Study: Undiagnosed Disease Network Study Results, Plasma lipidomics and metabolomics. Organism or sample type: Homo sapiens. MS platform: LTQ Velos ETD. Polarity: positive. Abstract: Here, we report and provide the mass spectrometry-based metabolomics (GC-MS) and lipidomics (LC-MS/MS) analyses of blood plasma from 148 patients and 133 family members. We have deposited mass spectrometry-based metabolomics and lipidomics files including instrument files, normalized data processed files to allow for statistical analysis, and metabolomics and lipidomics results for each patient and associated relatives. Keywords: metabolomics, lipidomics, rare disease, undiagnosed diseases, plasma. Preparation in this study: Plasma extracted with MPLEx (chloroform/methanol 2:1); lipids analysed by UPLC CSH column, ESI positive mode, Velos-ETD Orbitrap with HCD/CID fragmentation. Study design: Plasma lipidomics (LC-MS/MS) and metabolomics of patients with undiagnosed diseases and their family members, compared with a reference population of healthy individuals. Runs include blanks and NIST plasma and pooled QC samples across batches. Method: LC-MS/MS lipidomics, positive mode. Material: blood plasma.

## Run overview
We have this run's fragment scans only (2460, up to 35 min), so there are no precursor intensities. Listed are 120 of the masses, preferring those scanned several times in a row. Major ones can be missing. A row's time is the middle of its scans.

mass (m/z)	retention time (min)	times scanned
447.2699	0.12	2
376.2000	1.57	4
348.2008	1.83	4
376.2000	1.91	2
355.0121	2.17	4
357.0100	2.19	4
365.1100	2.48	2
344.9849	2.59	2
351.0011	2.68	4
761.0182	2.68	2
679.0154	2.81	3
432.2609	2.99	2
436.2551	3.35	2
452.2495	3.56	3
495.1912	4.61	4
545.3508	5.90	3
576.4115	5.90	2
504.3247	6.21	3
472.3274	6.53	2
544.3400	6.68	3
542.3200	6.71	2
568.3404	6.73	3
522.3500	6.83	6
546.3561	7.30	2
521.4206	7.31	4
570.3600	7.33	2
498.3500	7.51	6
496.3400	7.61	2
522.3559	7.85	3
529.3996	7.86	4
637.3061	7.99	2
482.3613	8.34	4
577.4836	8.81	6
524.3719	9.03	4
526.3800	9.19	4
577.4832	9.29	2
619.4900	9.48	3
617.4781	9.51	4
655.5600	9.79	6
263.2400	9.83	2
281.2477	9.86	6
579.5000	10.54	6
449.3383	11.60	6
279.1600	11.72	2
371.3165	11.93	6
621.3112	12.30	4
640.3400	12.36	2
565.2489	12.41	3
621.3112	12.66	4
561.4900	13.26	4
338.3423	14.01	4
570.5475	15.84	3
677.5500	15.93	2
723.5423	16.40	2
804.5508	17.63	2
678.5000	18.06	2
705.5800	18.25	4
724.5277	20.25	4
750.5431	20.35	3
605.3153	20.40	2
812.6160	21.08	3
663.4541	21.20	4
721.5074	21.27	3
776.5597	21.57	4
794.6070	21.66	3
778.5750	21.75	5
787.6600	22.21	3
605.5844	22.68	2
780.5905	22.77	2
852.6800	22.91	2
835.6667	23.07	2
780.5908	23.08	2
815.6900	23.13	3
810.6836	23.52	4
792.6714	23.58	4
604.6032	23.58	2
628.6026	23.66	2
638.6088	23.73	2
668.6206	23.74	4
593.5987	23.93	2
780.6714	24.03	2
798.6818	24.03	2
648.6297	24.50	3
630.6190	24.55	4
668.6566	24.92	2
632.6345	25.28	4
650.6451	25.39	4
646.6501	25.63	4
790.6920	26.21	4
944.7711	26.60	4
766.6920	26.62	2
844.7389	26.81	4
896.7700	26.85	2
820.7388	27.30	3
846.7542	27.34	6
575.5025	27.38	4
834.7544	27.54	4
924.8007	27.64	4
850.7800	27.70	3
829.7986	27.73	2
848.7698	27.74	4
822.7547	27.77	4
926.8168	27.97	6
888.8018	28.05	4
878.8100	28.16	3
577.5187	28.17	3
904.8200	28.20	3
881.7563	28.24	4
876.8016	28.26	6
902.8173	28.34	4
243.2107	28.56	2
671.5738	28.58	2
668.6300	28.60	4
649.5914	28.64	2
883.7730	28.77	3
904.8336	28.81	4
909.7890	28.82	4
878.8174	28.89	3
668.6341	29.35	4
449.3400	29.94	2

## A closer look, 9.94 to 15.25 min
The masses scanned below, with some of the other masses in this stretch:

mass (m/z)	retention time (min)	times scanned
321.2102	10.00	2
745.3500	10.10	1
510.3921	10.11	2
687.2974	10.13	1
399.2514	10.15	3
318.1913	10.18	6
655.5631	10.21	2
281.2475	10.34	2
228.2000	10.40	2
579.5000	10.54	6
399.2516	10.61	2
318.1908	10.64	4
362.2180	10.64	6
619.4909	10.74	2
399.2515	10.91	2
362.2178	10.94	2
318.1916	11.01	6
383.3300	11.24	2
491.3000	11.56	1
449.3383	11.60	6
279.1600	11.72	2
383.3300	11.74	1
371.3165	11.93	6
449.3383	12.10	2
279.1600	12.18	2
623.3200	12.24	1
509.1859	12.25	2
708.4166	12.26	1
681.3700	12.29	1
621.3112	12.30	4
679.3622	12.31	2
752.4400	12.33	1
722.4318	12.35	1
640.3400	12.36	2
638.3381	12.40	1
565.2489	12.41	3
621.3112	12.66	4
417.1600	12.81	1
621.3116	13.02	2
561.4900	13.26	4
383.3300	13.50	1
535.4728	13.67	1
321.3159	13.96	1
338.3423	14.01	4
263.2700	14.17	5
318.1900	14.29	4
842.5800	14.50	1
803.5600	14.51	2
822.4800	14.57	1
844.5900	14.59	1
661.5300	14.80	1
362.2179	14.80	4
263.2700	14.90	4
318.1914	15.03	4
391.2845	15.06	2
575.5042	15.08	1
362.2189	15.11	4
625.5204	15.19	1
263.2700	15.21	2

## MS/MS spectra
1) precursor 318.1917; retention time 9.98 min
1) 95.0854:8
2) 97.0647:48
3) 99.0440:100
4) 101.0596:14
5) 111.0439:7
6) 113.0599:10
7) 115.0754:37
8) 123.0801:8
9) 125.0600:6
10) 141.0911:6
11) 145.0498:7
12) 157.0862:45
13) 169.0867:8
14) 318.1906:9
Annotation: C15H28NO6+; most likely C15H24O6 as [M+NH4]+. No structure assigned.
Fragment ions:
  95.0854: C7H11+
  97.0647: C6H9O+
  99.0440: C5H7O2+
  101.0596: C5H9O2+
  111.0439: C6H7O2+
  113.0599: C6H9O2+
  115.0754: C6H11O2+
  123.0801: C8H11O+ (C7H17NO5 lost)
  125.0600: C7H9O2+ (C8H19NO4 lost)
  141.0911: C8H13O2+ (C7H15NO4 lost)
  145.0498: C6H9O4+ (C9H19NO2 lost)
  157.0862: C8H13O3+ (C7H15NO3 lost)
  169.0867: C9H13O3+ (C6H15NO3 lost)
  318.1906: C15H28NO6+ precursor

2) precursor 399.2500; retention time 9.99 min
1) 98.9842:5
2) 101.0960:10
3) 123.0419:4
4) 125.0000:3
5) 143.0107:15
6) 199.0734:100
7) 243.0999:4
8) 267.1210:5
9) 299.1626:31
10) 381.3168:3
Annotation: Level 3: C18H39O7P | [M+H]+ | Tri(butoxyethyl)phosphate or isomer | C(C)CCOCCOP(=O)(OCCOCCCC)OCCOCCCC.
Fragment ions:
  98.9842: H4O4P+
  101.0960: C6H13O+
  125.0000: C2H6O4P+
  143.0107: C2H8O5P+
  199.0734: C6H16O5P+
  243.0999: C8H20O6P+ (C10H20O lost)
  299.1626: C12H28O6P+ (C6H12O lost)

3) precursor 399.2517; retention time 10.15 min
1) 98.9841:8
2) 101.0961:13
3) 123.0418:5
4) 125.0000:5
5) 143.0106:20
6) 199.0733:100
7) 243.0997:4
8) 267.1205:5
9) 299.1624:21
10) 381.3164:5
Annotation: Tentative: Tri(butoxyethyl)phosphate (C18H39O7P, [M+H]+), CCCCOCCOP(=O)(OCCOCCCC)OCCOCCCC, or a close isomer.
Fragment ions:
  98.9841: H4O4P+
  101.0961: C6H13O+
  125.0000: C2H6O4P+
  143.0106: C2H8O5P+
  199.0733: C6H16O5P+
  243.0997: C8H20O6P+ (C10H20O lost)
  299.1624: C12H28O6P+ (C6H12O lost)

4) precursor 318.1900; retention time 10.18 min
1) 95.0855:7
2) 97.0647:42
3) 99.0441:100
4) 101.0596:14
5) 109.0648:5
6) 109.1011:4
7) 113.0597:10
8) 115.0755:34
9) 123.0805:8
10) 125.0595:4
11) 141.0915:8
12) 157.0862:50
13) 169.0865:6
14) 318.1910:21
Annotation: C15H28NO6+; most likely C15H24O6 as [M+NH4]+. No structure assigned.
Fragment ions:
  95.0855: C7H11+
  97.0647: C6H9O+
  99.0441: C5H7O2+
  101.0596: C5H9O2+
  109.0648: C7H9O+
  109.1011: C8H13+
  113.0597: C6H9O2+
  115.0755: C6H11O2+
  123.0805: C8H11O+ (C7H17NO5 lost)
  125.0595: C7H9O2+ (C8H19NO4 lost)
  141.0915: C8H13O2+ (C7H15NO4 lost)
  157.0862: C8H13O3+ (C7H15NO3 lost)
  169.0865: C9H13O3+ (C6H15NO3 lost)
  318.1910: C15H28NO6+ precursor

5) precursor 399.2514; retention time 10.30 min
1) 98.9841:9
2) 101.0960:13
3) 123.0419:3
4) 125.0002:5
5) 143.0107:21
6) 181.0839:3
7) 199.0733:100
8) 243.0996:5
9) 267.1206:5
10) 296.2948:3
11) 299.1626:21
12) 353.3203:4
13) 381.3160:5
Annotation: C18H39O7P, [M+H]+: Tri(butoxyethyl)phosphate or an isomer (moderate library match). CCCCOCCOP(=O)(OCCOCCCC)OCCOCCCC.
Fragment ions:
  98.9841: H4O4P+
  101.0960: C6H13O+
  125.0002: C2H6O4P+
  143.0107: C2H8O5P+
  199.0733: C6H16O5P+
  243.0996: C8H20O6P+ (C10H20O lost)
  299.1626: C12H28O6P+ (C6H12O lost)

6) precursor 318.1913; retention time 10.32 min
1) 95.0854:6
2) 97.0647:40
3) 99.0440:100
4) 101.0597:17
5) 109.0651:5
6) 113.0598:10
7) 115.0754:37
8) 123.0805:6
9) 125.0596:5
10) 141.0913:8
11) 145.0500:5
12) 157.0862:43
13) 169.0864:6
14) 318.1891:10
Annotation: Composition C15H28NO6+; not identified further.
Fragment ions:
  95.0854: C7H11+
  97.0647: C6H9O+
  99.0440: C5H7O2+
  101.0597: C5H9O2+
  109.0651: C7H9O+
  113.0598: C6H9O2+
  115.0754: C6H11O2+
  123.0805: C8H11O+ (C7H17NO5 lost)
  125.0596: C7H9O2+ (C8H19NO4 lost)
  141.0913: C8H13O2+ (C7H15NO4 lost)
  145.0500: C6H9O4+ (C9H19NO2 lost)
  157.0862: C8H13O3+ (C7H15NO3 lost)
  169.0864: C9H13O3+ (C6H15NO3 lost)
  318.1891: C15H28NO6+ precursor

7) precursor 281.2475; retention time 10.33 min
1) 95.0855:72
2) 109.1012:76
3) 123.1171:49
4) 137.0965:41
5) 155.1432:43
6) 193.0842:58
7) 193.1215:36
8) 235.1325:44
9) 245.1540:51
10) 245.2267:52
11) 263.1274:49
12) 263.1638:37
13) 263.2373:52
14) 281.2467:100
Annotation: Composition C18H33O2+; not identified further.
Fragment ions:
  95.0855: C7H11+ (C11H22O2 lost)
  109.1012: C8H13+ (C10H20O2 lost)
  123.1171: C9H15+ (C9H18O2 lost)
  137.0965: C9H13O+ (C9H20O lost)
  155.1432: C10H19O+ (C8H14O lost)
  245.2267: C18H29+ (2 H2O lost)
  263.2373: C18H31O+ (H2O lost)
  281.2467: C18H33O2+ precursor

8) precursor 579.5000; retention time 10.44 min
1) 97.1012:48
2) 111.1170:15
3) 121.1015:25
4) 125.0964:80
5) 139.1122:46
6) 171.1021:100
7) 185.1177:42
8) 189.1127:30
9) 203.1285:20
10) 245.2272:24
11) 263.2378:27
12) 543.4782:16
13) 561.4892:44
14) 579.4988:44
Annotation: Formula only (level 4): ion C36H67O5+; adduct uncertain.
Fragment ions:
  97.1012: C7H13+
  111.1170: C8H15+
  121.1015: C9H13+
  125.0964: C8H13O+
  139.1122: C9H15O+
  171.1021: C9H15O3+
  185.1177: C10H17O3+
  189.1127: C9H17O4+
  203.1285: C10H19O4+
  245.2272: C18H29+
  263.2378: C18H31O+
  543.4782: C36H63O3+ (2 H2O lost)
  561.4892: C36H65O4+ (H2O lost)
  579.4988: C36H67O5+ precursor

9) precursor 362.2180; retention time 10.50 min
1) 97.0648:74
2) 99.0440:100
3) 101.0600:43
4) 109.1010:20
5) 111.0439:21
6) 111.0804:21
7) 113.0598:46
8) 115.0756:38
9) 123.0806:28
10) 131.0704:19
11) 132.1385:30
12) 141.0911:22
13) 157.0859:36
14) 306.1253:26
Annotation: Composition C17H32NO7+; not identified further.
Fragment ions:
  97.0648: C6H9O+
  99.0440: C5H7O2+
  101.0600: C5H9O2+
  109.1010: C8H13+
  111.0439: C6H7O2+
  111.0804: C7H11O+
  113.0598: C6H9O2+
  115.0756: C6H11O2+
  123.0806: C8H11O+
  131.0704: C6H11O3+
  141.0911: C8H13O2+
  157.0859: C8H13O3+

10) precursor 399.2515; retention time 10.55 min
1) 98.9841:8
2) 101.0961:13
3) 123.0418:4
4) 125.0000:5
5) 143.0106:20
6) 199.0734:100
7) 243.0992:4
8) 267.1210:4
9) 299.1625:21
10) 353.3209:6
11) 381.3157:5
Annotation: [M+H]+ of C18H39O7P. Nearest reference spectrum Tri(butoxyethyl)phosphate, CCCCOCCOP(=O)(OCCOCCCC)OCCOCCCC; the fit is partial, so an isomer is as likely.
Fragment ions:
  98.9841: H4O4P+
  101.0961: C6H13O+
  125.0000: C2H6O4P+
  143.0106: C2H8O5P+
  199.0734: C6H16O5P+
  243.0992: C8H20O6P+ (C10H20O lost)
  299.1625: C12H28O6P+ (C6H12O lost)

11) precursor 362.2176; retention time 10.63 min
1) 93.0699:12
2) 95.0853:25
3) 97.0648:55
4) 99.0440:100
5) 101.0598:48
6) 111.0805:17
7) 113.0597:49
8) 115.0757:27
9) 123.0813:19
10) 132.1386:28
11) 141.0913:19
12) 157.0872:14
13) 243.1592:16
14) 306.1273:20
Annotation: Composition C17H32NO7+; not identified further.
Fragment ions:
  93.0699: C7H9+
  95.0853: C7H11+
  97.0648: C6H9O+
  99.0440: C5H7O2+
  101.0598: C5H9O2+
  111.0805: C7H11O+
  113.0597: C6H9O2+
  115.0757: C6H11O2+
  123.0813: C8H11O+
  141.0913: C8H13O2+
  243.1592: C13H23O4+ (C4H9NO3 lost)

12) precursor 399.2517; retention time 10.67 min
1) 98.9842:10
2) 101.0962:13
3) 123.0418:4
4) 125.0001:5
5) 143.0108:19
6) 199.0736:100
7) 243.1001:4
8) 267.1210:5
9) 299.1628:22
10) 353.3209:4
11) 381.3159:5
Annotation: Formula C18H39O7P, ion [M+H]+. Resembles Tri(butoxyethyl)phosphate (CCCCOCCOP(=O)(OCCOCCCC)OCCOCCCC) but not peak for peak; possibly an isomer.
Fragment ions:
  98.9842: H4O4P+
  101.0962: C6H13O+
  125.0001: C2H6O4P+
  143.0108: C2H8O5P+
  199.0736: C6H16O5P+
  243.1001: C8H20O6P+ (C10H20O lost)
  299.1628: C12H28O6P+ (C6H12O lost)

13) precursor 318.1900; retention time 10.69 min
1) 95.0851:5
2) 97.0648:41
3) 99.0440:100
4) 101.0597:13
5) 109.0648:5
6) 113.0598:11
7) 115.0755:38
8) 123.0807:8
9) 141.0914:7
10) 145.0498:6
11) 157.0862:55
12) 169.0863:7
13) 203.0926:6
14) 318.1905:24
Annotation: C15H28NO6+; most likely C15H24O6 as [M+NH4]+. No structure assigned.
Fragment ions:
  95.0851: C7H11+
  97.0648: C6H9O+
  99.0440: C5H7O2+
  101.0597: C5H9O2+
  109.0648: C7H9O+
  113.0598: C6H9O2+
  115.0755: C6H11O2+
  123.0807: C8H11O+ (C7H17NO5 lost)
  141.0914: C8H13O2+ (C7H15NO4 lost)
  145.0498: C6H9O4+ (C9H19NO2 lost)
  157.0862: C8H13O3+ (C7H15NO3 lost)
  169.0863: C9H13O3+ (C6H15NO3 lost)
  203.0926: C9H15O5+ (C6H13NO lost)
  318.1905: C15H28NO6+ precursor

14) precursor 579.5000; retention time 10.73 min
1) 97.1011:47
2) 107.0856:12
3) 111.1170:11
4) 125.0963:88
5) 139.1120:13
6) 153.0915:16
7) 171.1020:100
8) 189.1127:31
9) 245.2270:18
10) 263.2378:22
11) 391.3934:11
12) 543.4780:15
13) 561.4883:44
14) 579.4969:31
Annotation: The ion is best explained as C36H67O5+.
Fragment ions:
  97.1011: C7H13+
  107.0856: C8H11+
  111.1170: C8H15+
  125.0963: C8H13O+
  139.1120: C9H15O+
  153.0915: C9H13O2+
  171.1020: C9H15O3+
  189.1127: C9H17O4+
  245.2270: C18H29+
  263.2378: C18H31O+
  391.3934: C27H51O+ (C9H16O4 lost)
  543.4780: C36H63O3+ (2 H2O lost)
  561.4883: C36H65O4+ (H2O lost)
  579.4969: C36H67O5+ precursor

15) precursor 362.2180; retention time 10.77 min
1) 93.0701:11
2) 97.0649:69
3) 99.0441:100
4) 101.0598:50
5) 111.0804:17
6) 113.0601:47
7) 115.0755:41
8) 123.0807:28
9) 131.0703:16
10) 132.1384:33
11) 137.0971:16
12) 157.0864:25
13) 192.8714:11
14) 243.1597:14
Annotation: Composition C17H32NO7+; not identified further.
Fragment ions:
  93.0701: C7H9+
  97.0649: C6H9O+
  99.0441: C5H7O2+
  101.0598: C5H9O2+
  111.0804: C7H11O+
  113.0601: C6H9O2+
  115.0755: C6H11O2+
  123.0807: C8H11O+
  131.0703: C6H11O3+
  137.0971: C9H13O+
  157.0864: C8H13O3+
  243.1597: C13H23O4+ (C4H9NO3 lost)

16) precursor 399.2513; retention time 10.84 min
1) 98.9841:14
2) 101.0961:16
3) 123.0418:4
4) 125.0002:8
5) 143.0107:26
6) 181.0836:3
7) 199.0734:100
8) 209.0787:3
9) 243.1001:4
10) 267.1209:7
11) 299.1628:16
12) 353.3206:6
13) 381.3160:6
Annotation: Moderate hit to Tri(butoxyethyl)phosphate, CCCCOCCOP(=O)(OCCOCCCC)OCCOCCCC; C18H39O7P as [M+H]+. The formula is firmer than the structure.
Fragment ions:
  125.0002: C2H6O4P+
  143.0107: C2H8O5P+
  199.0734: C6H16O5P+
  243.1001: C8H20O6P+ (C10H20O lost)
  299.1628: C12H28O6P+ (C6H12O lost)

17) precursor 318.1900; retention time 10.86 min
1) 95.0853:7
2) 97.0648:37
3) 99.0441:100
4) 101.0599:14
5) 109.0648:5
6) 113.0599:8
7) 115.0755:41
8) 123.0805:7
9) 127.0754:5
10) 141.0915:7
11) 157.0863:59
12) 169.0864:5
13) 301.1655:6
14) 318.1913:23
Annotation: C15H28NO6+; most likely C15H24O6 as [M+NH4]+. No structure assigned.
Fragment ions:
  95.0853: C7H11+
  97.0648: C6H9O+
  99.0441: C5H7O2+
  101.0599: C5H9O2+
  109.0648: C7H9O+
  113.0599: C6H9O2+
  115.0755: C6H11O2+
  123.0805: C8H11O+ (C7H17NO5 lost)
  127.0754: C7H11O2+ (C8H17NO4 lost)
  141.0915: C8H13O2+ (C7H15NO4 lost)
  157.0863: C8H13O3+ (C7H15NO3 lost)
  169.0864: C9H13O3+ (C6H15NO3 lost)
  301.1655: C15H25O6+ (NH3 lost)
  318.1913: C15H28NO6+ precursor

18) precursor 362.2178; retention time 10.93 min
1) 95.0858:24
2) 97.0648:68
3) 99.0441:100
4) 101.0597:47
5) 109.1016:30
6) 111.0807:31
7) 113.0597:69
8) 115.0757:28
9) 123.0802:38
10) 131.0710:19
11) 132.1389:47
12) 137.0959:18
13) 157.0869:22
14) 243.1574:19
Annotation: Composition C17H32NO7+; not identified further.
Fragment ions:
  95.0858: C7H11+
  97.0648: C6H9O+
  99.0441: C5H7O2+
  101.0597: C5H9O2+
  109.1016: C8H13+
  111.0807: C7H11O+
  113.0597: C6H9O2+
  115.0757: C6H11O2+
  123.0802: C8H11O+
  131.0710: C6H11O3+
  137.0959: C9H13O+
  157.0869: C8H13O3+

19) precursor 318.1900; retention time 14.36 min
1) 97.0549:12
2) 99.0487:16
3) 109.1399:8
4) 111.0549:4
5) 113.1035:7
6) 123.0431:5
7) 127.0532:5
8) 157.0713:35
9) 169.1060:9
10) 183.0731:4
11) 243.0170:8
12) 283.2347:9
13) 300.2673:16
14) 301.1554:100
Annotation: Composition C15H28NO6+; not identified further. This scan alone may not settle the call. Much of the strong signal is not assigned to this ion.

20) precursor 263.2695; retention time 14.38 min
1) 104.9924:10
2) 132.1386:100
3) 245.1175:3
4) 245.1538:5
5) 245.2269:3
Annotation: Tentative composition C14H35N2O2+.
Fragment ions:
  132.1386: C7H18NO+ (C7H17NO lost)

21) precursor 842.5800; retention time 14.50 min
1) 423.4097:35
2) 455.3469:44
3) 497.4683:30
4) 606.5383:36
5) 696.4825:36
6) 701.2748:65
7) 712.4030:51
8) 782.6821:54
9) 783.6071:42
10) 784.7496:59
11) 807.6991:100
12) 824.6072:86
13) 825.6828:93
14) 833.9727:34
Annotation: Tentative composition C50H76N5O6+. Another ion of the same compound would help confirm this.

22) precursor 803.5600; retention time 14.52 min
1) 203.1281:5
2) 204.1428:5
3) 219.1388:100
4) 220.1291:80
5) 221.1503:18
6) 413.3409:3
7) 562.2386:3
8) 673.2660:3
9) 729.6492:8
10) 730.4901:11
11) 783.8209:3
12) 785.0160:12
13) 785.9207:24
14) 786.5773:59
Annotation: Tentatively Irganox 3114, CC(C)(C)c1cc(Cn2c(=O)n(Cc3cc(C(C)(C)C)c(O)c(C(C)(C)C)c3)c(=O)n(Cc3cc(C(C)(C)C)c(O)c(C(C)(C)C)c3)c2=O)cc(C(C)(C)C)c1O or a related isomer (C48H69N3O6, [M+NH4]+). What was isolated is the M+2 isotope of that ion.

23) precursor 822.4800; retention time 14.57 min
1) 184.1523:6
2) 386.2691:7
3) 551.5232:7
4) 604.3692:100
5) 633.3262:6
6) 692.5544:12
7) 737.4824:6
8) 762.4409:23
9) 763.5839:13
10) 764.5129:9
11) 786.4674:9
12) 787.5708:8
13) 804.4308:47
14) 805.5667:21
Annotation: Tentatively Irganox 3114, CC(C)(C)c1cc(Cn2c(=O)n(Cc3cc(C(C)(C)C)c(O)c(C(C)(C)C)c3)c(=O)n(Cc3cc(C(C)(C)C)c(O)c(C(C)(C)C)c3)c2=O)cc(C(C)(C)C)c1O or a related isomer (C48H69N3O6, [M+K]+). Another ion of the same compound would help confirm this.
Fragment ions:
  604.3692: C38H51KN3O+
  762.4409: C46H63KN2O5+•

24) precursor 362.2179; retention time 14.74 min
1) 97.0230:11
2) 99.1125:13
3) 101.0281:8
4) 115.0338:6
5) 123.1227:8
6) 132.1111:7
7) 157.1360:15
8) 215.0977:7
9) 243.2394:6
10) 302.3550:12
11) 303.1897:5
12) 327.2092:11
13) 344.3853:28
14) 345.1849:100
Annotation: Composition C17H32NO7+; not identified further. This scan alone may not settle the call.

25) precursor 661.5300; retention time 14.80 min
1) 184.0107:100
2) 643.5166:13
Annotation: Tentative composition C36H74N2O6P+. This scan alone may not settle the call.

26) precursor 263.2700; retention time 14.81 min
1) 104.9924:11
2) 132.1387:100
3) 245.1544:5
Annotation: Tentative composition C14H35N2O2+.
Fragment ions:
  132.1387: C7H18NO+ (C7H17NO lost)

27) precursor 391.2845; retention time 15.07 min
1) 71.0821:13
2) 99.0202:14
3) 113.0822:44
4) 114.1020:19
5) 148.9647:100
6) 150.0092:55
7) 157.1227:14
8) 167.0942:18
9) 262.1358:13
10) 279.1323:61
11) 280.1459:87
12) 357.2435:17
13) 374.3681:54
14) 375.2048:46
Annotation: Tentative composition C24H39O4+. Much of the strong signal is not assigned to this ion.

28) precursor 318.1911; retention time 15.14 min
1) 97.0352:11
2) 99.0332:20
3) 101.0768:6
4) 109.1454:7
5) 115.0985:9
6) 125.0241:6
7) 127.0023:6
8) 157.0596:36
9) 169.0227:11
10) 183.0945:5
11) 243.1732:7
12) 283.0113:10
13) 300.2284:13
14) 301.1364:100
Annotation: Composition C15H28NO6+; not identified further. This scan alone may not settle the call. Much of the strong signal is not assigned to this ion.

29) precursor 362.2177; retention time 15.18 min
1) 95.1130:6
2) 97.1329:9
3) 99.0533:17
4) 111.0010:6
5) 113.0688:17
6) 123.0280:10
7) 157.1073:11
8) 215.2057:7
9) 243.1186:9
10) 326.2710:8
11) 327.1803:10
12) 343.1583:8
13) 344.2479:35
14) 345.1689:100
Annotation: Composition C17H32NO7+; not identified further. This scan alone may not settle the call.

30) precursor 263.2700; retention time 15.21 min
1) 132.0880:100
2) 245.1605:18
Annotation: Tentative composition C14H35N2O2+. This scan alone may not settle the call.

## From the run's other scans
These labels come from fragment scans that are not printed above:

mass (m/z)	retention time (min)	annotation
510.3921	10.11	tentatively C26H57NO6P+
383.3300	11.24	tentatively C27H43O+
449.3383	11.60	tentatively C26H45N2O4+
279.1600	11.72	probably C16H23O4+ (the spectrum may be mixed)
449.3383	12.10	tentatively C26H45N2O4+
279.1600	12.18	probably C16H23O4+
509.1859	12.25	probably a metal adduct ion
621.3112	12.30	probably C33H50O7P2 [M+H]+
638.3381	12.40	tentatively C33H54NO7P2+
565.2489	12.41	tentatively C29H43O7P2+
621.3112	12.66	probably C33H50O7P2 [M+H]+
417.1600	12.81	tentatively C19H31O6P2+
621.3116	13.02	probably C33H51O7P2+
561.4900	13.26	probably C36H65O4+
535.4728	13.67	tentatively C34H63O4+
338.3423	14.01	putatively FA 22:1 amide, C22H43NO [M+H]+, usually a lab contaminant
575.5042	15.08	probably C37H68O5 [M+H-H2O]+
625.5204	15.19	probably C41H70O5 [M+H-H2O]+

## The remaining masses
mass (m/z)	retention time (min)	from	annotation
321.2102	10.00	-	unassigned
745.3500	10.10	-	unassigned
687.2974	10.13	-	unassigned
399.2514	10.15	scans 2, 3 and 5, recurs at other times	tentatively Tri(butoxyethyl)phosphate or an isomer, C18H39O7P [M+H]+, usually a lab contaminant (perhaps background, or a peak's tail)
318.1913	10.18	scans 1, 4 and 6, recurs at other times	probably C15H24O6 [M+NH4]+ (perhaps background, or a peak's tail)
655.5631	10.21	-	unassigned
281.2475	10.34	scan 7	C18H33O2+
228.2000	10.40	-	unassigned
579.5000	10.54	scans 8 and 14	C36H67O5+
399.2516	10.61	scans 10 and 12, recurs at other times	tentatively Tri(butoxyethyl)phosphate or an isomer, C18H39O7P [M+H]+, usually a lab contaminant (perhaps background, or a peak's tail)
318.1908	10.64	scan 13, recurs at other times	probably C15H24O6 [M+NH4]+ (perhaps background, or a peak's tail)
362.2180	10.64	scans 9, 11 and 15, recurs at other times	C17H32NO7+ (perhaps background, or a peak's tail)
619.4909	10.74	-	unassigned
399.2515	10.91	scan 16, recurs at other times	tentatively Tri(butoxyethyl)phosphate or an isomer, C18H39O7P [M+H]+, usually a lab contaminant (perhaps background, or a peak's tail)
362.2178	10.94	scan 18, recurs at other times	C17H32NO7+ (perhaps background, or a peak's tail)
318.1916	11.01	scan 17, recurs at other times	probably C15H24O6 [M+NH4]+ (perhaps background, or a peak's tail)
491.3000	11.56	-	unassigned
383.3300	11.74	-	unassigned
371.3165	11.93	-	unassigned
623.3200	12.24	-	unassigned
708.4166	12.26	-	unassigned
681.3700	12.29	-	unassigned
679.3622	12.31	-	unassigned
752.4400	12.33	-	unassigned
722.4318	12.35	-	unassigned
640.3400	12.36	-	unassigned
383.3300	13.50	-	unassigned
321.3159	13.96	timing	probably [M+H-NH3]+ of the molecule that gives 338.3423 (putatively FA 22:1 amide), usually a lab contaminant
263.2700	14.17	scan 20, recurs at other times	tentatively C14H35N2O2+ (perhaps background, or a peak's tail)
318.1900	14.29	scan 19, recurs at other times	probably C15H28NO6+ (the spectrum may be mixed) (perhaps background, or a peak's tail)
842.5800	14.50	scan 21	tentatively C50H76N5O6+
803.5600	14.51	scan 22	perhaps an isotope peak of C48H73N4O6+
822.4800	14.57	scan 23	tentatively Irganox 3114 or an isomer, C48H69N3O6 [M+K]+, usually a lab contaminant
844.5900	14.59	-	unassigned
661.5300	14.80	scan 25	tentatively C36H74N2O6P+
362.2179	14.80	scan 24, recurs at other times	probably C17H32NO7+ (perhaps background, or a peak's tail)
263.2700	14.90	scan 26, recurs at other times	tentatively C14H35N2O2+ (perhaps background, or a peak's tail)
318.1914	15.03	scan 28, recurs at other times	probably C15H28NO6+ (the spectrum may be mixed) (perhaps background, or a peak's tail)
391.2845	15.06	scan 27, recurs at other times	tentatively C24H39O4+ (the spectrum may be mixed) (perhaps background, or a peak's tail)
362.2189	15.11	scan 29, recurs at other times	probably C17H32NO7+ (perhaps background, or a peak's tail)
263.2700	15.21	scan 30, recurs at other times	tentatively C14H35N2O2+ (perhaps background, or a peak's tail)

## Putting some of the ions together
- At 14.01 min, 2 masses probably come from one molecule, putatively FA 22:1 amide (C22H43NO), usually a lab contaminant: 338.3423 [M+H]+ and 321.3159 [M+H-NH3]+.